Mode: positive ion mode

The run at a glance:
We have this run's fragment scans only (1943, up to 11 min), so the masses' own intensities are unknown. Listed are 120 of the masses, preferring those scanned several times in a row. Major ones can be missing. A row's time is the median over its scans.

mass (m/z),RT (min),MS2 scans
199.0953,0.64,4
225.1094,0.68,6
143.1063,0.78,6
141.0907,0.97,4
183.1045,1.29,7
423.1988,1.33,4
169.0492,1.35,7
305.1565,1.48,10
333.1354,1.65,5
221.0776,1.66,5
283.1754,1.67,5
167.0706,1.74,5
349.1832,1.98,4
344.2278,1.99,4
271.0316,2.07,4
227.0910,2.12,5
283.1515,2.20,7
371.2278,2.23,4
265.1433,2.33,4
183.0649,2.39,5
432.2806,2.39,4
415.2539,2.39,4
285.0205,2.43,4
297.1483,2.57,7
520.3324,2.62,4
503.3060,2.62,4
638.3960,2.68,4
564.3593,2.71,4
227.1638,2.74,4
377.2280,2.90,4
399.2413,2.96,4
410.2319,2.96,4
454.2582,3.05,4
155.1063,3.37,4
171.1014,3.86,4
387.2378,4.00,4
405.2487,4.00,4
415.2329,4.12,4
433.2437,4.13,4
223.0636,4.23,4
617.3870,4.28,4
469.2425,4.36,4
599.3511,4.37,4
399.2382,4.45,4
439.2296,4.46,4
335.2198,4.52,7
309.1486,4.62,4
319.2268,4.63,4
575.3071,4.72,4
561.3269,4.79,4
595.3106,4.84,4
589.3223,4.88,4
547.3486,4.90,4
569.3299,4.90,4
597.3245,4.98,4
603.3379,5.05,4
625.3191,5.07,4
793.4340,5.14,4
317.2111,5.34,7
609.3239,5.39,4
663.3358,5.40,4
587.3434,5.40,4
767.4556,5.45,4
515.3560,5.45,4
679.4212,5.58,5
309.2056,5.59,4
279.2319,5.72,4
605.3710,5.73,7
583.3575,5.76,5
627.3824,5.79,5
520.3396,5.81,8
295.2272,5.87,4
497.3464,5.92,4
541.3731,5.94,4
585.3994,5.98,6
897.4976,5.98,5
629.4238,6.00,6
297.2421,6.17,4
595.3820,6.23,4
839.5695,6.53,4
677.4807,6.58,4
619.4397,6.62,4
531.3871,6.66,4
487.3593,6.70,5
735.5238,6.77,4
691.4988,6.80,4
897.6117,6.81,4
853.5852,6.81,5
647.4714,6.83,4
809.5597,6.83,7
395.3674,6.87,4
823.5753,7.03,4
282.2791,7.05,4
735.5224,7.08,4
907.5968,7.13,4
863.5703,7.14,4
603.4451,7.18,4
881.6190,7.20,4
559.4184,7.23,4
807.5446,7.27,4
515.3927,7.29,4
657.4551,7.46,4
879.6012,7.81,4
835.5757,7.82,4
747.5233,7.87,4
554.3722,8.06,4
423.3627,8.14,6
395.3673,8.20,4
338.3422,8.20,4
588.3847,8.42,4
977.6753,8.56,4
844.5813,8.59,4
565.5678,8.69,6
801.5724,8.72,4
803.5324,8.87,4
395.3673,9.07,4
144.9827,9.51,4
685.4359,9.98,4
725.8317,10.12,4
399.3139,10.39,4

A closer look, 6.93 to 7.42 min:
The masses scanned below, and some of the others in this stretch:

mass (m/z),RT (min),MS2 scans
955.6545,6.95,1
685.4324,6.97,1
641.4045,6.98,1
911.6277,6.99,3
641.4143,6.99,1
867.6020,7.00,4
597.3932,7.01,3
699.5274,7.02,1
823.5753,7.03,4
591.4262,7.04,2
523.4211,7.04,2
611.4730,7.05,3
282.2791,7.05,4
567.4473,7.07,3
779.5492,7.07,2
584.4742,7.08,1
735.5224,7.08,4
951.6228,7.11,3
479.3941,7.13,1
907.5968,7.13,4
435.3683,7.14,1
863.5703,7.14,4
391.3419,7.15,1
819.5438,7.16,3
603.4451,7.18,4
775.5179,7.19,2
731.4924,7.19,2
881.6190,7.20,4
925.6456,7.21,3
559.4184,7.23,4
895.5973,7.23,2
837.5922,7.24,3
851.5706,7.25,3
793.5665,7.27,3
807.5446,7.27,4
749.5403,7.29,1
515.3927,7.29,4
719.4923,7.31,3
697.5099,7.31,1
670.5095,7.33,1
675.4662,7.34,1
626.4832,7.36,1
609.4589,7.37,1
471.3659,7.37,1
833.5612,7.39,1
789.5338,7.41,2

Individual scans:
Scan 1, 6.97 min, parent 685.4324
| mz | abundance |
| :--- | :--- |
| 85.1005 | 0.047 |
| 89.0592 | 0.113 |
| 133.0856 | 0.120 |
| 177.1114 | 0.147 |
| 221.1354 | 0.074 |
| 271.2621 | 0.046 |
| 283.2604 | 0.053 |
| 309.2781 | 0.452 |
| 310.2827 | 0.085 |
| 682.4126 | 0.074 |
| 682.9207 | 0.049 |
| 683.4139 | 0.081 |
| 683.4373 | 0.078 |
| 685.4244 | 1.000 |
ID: By mass alone: 133.0856 C6H13O3+, 89.0592 C4H9O2+, 85.1005 C6H13+. Commonly read as 133.0856 (polyethylene glycol unit), 89.0592 (polyethylene glycol unit), though other structures fit. No formula scored well. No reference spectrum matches.

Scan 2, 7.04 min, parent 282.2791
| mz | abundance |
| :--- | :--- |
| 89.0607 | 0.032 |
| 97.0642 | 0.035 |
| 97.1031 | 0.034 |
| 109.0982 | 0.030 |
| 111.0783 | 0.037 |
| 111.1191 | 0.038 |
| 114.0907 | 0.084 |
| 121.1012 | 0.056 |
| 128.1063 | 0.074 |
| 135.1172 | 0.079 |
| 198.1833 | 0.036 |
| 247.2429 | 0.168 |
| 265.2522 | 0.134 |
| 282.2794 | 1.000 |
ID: Losses from the precursor: NH3 to 265.2522. Ion formula C18H36NO+; adduct and structure open. A better scan would help confirm this.

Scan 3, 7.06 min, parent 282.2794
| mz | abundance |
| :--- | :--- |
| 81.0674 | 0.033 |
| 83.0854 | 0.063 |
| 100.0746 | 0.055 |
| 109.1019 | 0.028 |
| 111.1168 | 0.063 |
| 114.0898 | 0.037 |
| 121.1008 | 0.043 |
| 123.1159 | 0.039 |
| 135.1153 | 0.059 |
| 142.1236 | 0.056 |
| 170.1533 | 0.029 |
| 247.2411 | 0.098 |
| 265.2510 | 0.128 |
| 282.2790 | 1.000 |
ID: Losses from the precursor: H2O + NH3 to 247.2411. Fragments: 265.2510 C18H33O+, 247.2411 C18H31+. Likely the lipid FA 18:1 amide (C18H35NO, [M+H]+). (p = 0.75)

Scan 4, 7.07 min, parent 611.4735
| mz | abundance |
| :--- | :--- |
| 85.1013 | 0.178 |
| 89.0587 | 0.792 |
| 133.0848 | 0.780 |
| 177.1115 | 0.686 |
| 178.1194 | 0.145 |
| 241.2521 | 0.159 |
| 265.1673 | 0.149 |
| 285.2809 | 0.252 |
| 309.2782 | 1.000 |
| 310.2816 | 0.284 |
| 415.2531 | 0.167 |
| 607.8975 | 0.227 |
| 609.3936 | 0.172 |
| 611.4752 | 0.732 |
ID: By mass alone: 85.1013 C6H13+. No formula scored well. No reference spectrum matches.

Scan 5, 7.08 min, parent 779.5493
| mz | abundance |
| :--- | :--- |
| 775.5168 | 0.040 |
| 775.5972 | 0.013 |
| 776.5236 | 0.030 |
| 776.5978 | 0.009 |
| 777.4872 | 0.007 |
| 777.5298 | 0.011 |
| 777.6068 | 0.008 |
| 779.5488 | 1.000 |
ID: Best ion formula, uncertain: C39H80NaO13+. This ion alone may not settle the call.

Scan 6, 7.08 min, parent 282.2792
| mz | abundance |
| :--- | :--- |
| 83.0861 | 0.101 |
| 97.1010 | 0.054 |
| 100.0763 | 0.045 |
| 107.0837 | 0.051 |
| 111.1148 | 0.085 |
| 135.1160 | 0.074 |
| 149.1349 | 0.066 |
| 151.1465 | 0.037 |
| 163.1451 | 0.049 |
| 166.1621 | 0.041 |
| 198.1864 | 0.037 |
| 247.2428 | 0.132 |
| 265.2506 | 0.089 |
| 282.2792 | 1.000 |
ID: Fragment formulas: 135.1160 C10H15+, 97.1010 C7H13+, 83.0861 C6H11+. Ion formula C18H36NO+; adduct and structure open.

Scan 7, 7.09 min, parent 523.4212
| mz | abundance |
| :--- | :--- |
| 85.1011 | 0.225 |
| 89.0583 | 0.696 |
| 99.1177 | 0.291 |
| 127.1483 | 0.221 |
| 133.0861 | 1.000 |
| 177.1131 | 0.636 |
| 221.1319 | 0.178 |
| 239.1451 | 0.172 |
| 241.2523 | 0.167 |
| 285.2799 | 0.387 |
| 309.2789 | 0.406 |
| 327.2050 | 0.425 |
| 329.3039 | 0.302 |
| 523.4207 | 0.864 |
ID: Best ion formula, uncertain: C28H59O8+. A better scan would help confirm this.

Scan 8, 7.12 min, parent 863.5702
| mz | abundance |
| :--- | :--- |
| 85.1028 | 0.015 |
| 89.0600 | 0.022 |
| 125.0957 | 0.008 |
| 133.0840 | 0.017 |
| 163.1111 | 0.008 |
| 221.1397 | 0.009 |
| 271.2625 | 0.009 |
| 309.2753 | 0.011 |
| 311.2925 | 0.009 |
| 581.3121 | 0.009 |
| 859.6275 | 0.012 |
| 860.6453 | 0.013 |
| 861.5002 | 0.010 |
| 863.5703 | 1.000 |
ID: By mass alone: 125.0957 C8H13O+, 89.0600 C4H9O2+. Commonly read as 89.0600 (polyethylene glycol unit), though other structures fit. No formula scored well. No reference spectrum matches.

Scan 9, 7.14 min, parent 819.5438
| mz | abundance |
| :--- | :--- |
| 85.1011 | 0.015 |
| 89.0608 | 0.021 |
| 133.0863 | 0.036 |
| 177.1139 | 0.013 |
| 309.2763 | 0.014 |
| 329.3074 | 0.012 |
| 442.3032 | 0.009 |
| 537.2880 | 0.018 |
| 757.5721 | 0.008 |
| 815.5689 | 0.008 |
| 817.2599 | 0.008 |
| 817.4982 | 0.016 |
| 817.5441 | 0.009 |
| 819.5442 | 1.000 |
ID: By mass alone: 133.0863 C6H13O3+, 85.1011 C6H13+. Commonly read as 133.0863 (polyethylene glycol unit), though other structures fit. No formula scored well. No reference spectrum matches.

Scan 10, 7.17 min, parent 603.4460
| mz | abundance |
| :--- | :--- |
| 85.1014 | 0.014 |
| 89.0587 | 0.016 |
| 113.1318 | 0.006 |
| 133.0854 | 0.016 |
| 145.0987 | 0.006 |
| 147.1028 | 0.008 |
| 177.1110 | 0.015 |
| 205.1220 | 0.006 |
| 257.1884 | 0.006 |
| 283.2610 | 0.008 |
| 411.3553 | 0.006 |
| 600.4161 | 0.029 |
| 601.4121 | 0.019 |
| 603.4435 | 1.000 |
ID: Best ion formula, uncertain: C31H64NaO9+. This ion alone may not settle the call. (p = 0.54)

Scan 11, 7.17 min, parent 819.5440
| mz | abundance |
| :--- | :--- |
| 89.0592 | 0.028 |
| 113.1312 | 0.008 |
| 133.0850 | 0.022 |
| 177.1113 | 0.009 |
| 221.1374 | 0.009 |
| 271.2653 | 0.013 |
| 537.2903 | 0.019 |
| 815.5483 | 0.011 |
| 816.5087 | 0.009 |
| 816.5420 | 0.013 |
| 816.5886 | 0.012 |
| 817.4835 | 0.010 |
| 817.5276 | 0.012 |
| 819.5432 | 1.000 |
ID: By mass alone: 89.0592 C4H9O2+. Commonly read as 89.0592 (polyethylene glycol unit), though other structures fit. No formula scored well. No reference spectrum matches.

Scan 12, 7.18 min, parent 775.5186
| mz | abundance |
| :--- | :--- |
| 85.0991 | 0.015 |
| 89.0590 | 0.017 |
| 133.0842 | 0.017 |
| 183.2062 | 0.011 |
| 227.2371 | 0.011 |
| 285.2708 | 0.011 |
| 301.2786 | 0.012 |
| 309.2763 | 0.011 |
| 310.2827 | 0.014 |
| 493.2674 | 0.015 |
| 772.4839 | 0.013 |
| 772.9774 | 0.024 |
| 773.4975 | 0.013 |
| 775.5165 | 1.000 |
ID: By mass alone: 89.0590 C4H9O2+. Commonly read as 89.0590 (polyethylene glycol unit), though other structures fit. No formula scored well. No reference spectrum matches.

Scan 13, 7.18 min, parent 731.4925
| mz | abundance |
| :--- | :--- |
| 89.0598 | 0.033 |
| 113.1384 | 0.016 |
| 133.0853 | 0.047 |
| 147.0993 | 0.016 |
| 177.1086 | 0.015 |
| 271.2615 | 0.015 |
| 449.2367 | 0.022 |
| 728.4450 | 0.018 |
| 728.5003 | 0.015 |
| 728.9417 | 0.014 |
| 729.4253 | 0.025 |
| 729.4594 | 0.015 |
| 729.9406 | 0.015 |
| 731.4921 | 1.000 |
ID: By mass alone: 89.0598 C4H9O2+. Commonly read as 89.0598 (polyethylene glycol unit), though other structures fit. No formula scored well. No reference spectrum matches.

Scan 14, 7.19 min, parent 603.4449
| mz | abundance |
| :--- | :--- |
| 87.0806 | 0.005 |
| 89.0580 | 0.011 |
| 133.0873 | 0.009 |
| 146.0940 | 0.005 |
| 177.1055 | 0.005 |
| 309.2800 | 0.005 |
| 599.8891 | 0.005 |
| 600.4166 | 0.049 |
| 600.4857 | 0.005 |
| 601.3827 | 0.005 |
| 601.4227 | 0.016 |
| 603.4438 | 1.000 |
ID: Best ion formula, uncertain: C31H64NaO9+. This ion alone may not settle the call.

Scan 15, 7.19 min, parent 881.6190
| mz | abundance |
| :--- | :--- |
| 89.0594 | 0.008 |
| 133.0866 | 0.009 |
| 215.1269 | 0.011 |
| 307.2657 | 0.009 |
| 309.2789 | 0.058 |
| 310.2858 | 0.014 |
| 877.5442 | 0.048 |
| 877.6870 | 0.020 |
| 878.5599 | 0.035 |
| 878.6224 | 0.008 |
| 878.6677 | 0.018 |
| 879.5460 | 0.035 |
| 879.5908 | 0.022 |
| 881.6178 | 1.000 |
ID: By mass alone: 89.0594 C4H9O2+. No formula scored well. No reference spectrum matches.

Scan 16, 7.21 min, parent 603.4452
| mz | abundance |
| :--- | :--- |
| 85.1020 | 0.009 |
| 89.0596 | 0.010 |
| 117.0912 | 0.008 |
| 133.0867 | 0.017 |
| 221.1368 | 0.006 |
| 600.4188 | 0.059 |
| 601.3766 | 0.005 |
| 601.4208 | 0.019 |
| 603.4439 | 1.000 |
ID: Best ion formula, uncertain: C31H64NaO9+. This ion alone may not settle the call.

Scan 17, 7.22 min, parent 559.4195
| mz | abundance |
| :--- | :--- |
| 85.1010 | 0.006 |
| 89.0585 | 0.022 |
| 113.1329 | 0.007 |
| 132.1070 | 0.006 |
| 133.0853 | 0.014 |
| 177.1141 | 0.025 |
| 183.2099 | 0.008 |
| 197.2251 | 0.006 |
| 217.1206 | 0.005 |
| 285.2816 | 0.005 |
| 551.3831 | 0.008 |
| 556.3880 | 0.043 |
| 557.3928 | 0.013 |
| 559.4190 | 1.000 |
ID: Best ion formula, uncertain: C29H60NaO8+. A better scan would help confirm this.

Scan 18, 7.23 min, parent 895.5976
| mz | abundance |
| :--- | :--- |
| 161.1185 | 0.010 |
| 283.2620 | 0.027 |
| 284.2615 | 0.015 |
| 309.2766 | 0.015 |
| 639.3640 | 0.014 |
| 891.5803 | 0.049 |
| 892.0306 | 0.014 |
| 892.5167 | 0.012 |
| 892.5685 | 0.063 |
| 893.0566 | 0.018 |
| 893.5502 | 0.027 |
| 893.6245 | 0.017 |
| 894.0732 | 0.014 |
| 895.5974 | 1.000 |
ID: Best ion formula, uncertain: C44H88NaO16+. This ion alone may not settle the call.

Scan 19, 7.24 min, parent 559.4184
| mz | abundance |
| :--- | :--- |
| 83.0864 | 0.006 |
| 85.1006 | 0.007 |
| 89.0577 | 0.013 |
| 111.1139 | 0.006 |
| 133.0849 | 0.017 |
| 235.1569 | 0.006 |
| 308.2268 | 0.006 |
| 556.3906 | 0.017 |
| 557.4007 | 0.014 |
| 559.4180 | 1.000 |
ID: Best ion formula, uncertain: C29H60NaO8+. A better scan would help confirm this.

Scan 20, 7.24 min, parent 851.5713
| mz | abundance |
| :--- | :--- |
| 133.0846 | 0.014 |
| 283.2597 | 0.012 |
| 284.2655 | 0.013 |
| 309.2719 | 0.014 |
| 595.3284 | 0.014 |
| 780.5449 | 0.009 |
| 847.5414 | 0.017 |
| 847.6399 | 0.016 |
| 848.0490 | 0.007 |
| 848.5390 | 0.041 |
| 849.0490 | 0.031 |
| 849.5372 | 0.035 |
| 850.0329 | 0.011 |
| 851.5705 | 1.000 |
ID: Best ion formula, uncertain: C42H84NaO15+. This ion alone may not settle the call.

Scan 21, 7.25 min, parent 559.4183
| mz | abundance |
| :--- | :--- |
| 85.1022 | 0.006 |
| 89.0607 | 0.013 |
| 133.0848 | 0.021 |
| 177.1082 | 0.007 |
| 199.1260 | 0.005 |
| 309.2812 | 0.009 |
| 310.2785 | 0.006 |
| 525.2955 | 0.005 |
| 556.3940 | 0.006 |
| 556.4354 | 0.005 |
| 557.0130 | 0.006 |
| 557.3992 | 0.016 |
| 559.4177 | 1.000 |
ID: Best ion formula, uncertain: C29H60NaO8+. A better scan would help confirm this.

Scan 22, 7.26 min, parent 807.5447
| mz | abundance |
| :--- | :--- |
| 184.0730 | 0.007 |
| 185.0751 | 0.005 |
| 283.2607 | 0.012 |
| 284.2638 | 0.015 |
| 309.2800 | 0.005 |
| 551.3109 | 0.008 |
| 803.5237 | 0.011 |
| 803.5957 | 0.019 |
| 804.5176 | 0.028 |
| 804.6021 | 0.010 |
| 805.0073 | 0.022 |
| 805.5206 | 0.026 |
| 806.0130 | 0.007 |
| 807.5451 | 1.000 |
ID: Best ion formula, uncertain: C40H80NaO14+. This ion alone may not settle the call.

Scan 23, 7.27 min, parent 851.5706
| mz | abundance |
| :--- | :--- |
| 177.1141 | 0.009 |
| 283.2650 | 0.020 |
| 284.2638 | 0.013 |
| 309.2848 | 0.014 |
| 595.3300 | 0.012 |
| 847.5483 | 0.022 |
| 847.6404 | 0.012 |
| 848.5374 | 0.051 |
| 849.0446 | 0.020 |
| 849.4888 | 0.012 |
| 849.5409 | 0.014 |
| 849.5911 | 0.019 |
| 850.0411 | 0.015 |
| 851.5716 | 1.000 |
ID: Best ion formula, uncertain: C42H84NaO15+. This ion alone may not settle the call.

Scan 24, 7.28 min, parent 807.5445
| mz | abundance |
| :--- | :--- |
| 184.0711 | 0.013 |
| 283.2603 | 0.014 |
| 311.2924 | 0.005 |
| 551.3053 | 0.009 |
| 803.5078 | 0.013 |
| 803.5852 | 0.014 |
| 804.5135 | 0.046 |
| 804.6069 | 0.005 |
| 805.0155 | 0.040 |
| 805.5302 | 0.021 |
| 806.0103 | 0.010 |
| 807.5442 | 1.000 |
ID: Best ion formula, uncertain: C40H80NaO14+. This ion alone may not settle the call.

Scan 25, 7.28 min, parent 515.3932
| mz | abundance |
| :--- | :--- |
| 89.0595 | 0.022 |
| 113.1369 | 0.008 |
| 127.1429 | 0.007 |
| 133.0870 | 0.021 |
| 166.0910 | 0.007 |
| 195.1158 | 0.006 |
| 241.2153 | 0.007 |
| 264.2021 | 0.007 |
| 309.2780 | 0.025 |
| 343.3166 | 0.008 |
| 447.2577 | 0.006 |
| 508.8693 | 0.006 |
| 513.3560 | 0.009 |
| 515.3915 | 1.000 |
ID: Best ion formula, uncertain: C27H56NaO7+. A better scan would help confirm this.

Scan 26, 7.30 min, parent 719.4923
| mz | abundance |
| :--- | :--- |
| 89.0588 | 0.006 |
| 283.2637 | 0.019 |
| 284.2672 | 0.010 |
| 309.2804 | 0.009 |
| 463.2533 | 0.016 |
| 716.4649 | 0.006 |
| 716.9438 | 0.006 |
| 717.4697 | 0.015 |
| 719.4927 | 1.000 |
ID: Best ion formula, uncertain: C36H72NaO12+. A better scan would help confirm this.

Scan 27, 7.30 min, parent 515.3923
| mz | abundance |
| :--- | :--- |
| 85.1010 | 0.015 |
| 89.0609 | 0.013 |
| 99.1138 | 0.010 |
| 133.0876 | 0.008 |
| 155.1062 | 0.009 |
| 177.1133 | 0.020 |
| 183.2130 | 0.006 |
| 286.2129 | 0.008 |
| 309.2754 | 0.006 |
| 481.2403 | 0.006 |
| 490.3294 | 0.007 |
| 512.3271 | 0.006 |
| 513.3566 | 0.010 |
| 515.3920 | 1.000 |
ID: Best ion formula, uncertain: C27H56NaO7+. A better scan would help confirm this.

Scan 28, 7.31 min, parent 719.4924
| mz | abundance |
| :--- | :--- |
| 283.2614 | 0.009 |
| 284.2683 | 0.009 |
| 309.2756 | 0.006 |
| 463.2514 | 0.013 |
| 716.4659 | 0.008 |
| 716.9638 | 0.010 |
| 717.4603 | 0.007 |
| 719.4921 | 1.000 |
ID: Best ion formula, uncertain: C36H72NaO12+. A better scan would help confirm this.

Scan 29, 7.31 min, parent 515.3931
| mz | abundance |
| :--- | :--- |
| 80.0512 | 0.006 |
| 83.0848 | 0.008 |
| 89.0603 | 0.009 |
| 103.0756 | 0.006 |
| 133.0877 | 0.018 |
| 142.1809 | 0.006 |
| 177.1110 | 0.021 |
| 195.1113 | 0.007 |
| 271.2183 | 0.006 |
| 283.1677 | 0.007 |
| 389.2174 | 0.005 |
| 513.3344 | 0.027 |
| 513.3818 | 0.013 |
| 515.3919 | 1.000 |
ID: Best ion formula, uncertain: C27H56NaO7+. A better scan would help confirm this.

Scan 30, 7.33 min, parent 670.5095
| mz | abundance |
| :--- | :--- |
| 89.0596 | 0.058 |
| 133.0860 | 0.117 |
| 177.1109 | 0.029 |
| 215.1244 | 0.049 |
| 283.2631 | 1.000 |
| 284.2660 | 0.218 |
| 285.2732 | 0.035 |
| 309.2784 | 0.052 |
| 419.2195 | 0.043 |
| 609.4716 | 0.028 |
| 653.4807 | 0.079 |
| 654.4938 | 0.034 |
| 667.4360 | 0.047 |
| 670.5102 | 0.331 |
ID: Tentatively CCCCCCCCCCCCCCCC(=O)OCCOCCOCCOCCOCCOCCOCCOCCOCCO or a related isomer (C34H68O11, [M+NH4]+). (p = 0.69) Class: Fatty Acyls.

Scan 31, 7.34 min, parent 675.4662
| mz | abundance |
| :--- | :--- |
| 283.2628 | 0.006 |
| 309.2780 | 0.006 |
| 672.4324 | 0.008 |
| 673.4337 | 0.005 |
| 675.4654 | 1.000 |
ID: Comes out with scan 30, and together they fit one molecule, C34H68O11, as [M+NH4]+ there and [M+Na]+ here. That would make the ion C34H68NaO11+.

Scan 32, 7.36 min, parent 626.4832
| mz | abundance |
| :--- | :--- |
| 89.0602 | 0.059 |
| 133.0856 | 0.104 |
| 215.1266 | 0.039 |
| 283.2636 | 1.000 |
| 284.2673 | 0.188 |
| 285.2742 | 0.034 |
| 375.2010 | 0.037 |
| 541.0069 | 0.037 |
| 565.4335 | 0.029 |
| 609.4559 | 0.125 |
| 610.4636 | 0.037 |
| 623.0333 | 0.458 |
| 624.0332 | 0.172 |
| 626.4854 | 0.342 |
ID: Losses from the precursor: NH3 to 609.4559. Tentatively CCCCCCCCCCCCCCCC(=O)OCCOCCOCCOCCOCCOCCOCCOCCO or a related isomer (C32H64O10, [M+NH4]+). (p = 0.70)

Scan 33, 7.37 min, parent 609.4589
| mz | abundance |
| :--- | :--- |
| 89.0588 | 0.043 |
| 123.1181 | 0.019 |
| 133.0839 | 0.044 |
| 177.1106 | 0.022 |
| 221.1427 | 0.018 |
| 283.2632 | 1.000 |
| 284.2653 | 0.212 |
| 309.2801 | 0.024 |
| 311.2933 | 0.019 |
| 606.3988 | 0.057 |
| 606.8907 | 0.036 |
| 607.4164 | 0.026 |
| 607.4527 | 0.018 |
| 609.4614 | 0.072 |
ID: Comes out with scan 32, and the two masses fit one molecule, C32H64O10, as [M+NH4]+ there and [M+H]+ here. The ion is then C32H65O10+.
Possible structures for C32H64O10 [M+H]+ (probability):
- CCCCCCCCCCCCCCCC(=O)OCCOCCOCCOCCOCCOCCOCCOCCO 0.15
- other 0.85

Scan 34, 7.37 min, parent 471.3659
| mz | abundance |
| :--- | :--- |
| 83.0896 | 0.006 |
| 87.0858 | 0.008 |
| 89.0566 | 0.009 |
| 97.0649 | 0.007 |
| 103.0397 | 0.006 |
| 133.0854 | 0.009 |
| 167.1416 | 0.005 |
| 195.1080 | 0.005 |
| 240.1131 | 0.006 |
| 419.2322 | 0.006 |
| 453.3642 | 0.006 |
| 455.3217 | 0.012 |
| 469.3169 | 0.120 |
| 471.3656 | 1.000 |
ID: By mass alone: 133.0854 C6H13O3+, 97.0649 C6H9O+. No formula scored well. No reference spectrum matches.

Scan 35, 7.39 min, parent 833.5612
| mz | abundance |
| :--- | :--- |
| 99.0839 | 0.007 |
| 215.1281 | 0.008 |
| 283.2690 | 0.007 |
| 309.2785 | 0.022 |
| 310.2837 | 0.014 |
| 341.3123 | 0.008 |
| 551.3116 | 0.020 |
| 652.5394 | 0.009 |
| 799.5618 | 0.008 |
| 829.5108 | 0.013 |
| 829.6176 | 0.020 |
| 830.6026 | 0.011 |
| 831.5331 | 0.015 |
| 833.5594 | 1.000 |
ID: Best ion formula, uncertain: C44H81O14+.

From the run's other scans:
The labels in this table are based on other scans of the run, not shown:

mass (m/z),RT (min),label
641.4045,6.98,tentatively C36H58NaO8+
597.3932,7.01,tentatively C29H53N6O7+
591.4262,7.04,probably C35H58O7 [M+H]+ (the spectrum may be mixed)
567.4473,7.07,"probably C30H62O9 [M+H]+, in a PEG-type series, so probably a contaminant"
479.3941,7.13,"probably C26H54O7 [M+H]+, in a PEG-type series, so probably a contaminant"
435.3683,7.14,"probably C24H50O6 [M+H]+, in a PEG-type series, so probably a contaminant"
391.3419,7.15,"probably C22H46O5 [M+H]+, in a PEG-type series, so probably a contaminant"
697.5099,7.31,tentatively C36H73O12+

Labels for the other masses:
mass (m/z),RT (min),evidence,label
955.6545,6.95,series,"probably a PEG-type polymer or detergent, in a series 44.026 Da apart in neutral mass"
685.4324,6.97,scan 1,unlabelled
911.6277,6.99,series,"probably a PEG-type polymer or detergent, in a series 44.026 Da apart in neutral mass"
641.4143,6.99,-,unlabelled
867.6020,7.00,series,"probably a PEG-type polymer or detergent, in a series 44.026 Da apart in neutral mass"
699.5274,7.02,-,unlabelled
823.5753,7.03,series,"probably a PEG-type polymer or detergent, in a series 44.026 Da apart in neutral mass"
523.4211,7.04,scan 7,"tentatively C28H59O8+, in a PEG-type series, so probably a contaminant"
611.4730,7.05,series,"probably a PEG-type polymer or detergent, in a series 44.026 Da apart in neutral mass"
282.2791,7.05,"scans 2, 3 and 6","likely FA 18:1 amide, C18H35NO [M+H]+, usually a lab contaminant"
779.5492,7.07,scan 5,"tentatively C39H80NaO13+, in a PEG-type series, so probably a contaminant"
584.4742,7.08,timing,"probably [M+NH4]+ of the molecule that gives 567.4473 (C30H62O9), in a PEG-type series, so probably a contaminant"
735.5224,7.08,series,"probably a PEG-type polymer or detergent, in a series 44.026 Da apart in neutral mass"
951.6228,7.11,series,"probably a PEG-type polymer or detergent, in a series 44.026 Da apart in neutral mass"
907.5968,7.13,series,"probably a PEG-type polymer or detergent, in a series 44.026 Da apart in neutral mass"
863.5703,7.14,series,"probably a PEG-type polymer or detergent, in a series 44.026 Da apart in neutral mass"
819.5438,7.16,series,"probably a PEG-type polymer or detergent, in a series 44.026 Da apart in neutral mass"
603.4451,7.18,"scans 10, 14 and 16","tentatively C31H64NaO9+, in a PEG-type series, so probably a contaminant"
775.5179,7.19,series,"probably a PEG-type polymer or detergent, in a series 44.026 Da apart in neutral mass"
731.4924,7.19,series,"probably a PEG-type polymer or detergent, in a series 44.026 Da apart in neutral mass"
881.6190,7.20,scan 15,unlabelled
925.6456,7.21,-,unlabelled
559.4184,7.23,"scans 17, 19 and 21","tentatively C29H60NaO8+, in a PEG-type series, so probably a contaminant"
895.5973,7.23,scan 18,tentatively C44H88NaO16+
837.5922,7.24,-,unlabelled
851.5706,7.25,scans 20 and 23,tentatively C42H84NaO15+
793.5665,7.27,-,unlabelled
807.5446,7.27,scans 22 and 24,tentatively C40H80NaO14+
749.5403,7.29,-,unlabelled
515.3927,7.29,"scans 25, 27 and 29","tentatively C27H56NaO7+, in a PEG-type series, so probably a contaminant"
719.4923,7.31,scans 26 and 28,tentatively C36H72NaO12+
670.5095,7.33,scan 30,"tentatively CCCCCCCCCCCCCCCC(=O)OCCOCCOCCOCCOCCOCCOCCOCCOCCO or an isomer, C34H68O11 [M+NH4]+, usually a lab contaminant"
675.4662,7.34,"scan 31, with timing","probably [M+Na]+ of the molecule that gives 670.5095 (C34H68O11), usually a lab contaminant"
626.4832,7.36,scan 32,"tentatively CCCCCCCCCCCCCCCC(=O)OCCOCCOCCOCCOCCOCCOCCOCCO or an isomer, C32H64O10 [M+NH4]+, usually a lab contaminant"
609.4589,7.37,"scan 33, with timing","probably [M+H]+ of the molecule that gives 626.4832 (C32H64O10), usually a lab contaminant"
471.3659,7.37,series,"probably a PEG-type polymer or detergent, in a series 44.026 Da apart in neutral mass"
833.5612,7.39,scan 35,"tentatively C44H81O14+, in a PEG-type series, so probably a contaminant"
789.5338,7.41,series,"probably a PEG-type polymer or detergent, in a series 44.026 Da apart in neutral mass"

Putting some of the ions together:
- At 7.07 min, 2 masses probably come from one molecule, C30H62O9, in a PEG-type series, so probably a contaminant: 567.4473 [M+H]+ and 584.4742 [M+NH4]+.
- At 7.33 min, 2 masses probably come from one molecule, tentatively CCCCCCCCCCCCCCCC(=O)OCCOCCOCCOCCOCCOCCOCCOCCOCCO or an isomer (C34H68O11), usually a lab contaminant: 670.5095 [M+NH4]+ and 675.4662 [M+Na]+.
- At 7.36 min, 2 masses probably come from one molecule, tentatively CCCCCCCCCCCCCCCC(=O)OCCOCCOCCOCCOCCOCCOCCOCCO or an isomer (C32H64O10), usually a lab contaminant: 626.4832 [M+NH4]+ and 609.4589 [M+H]+.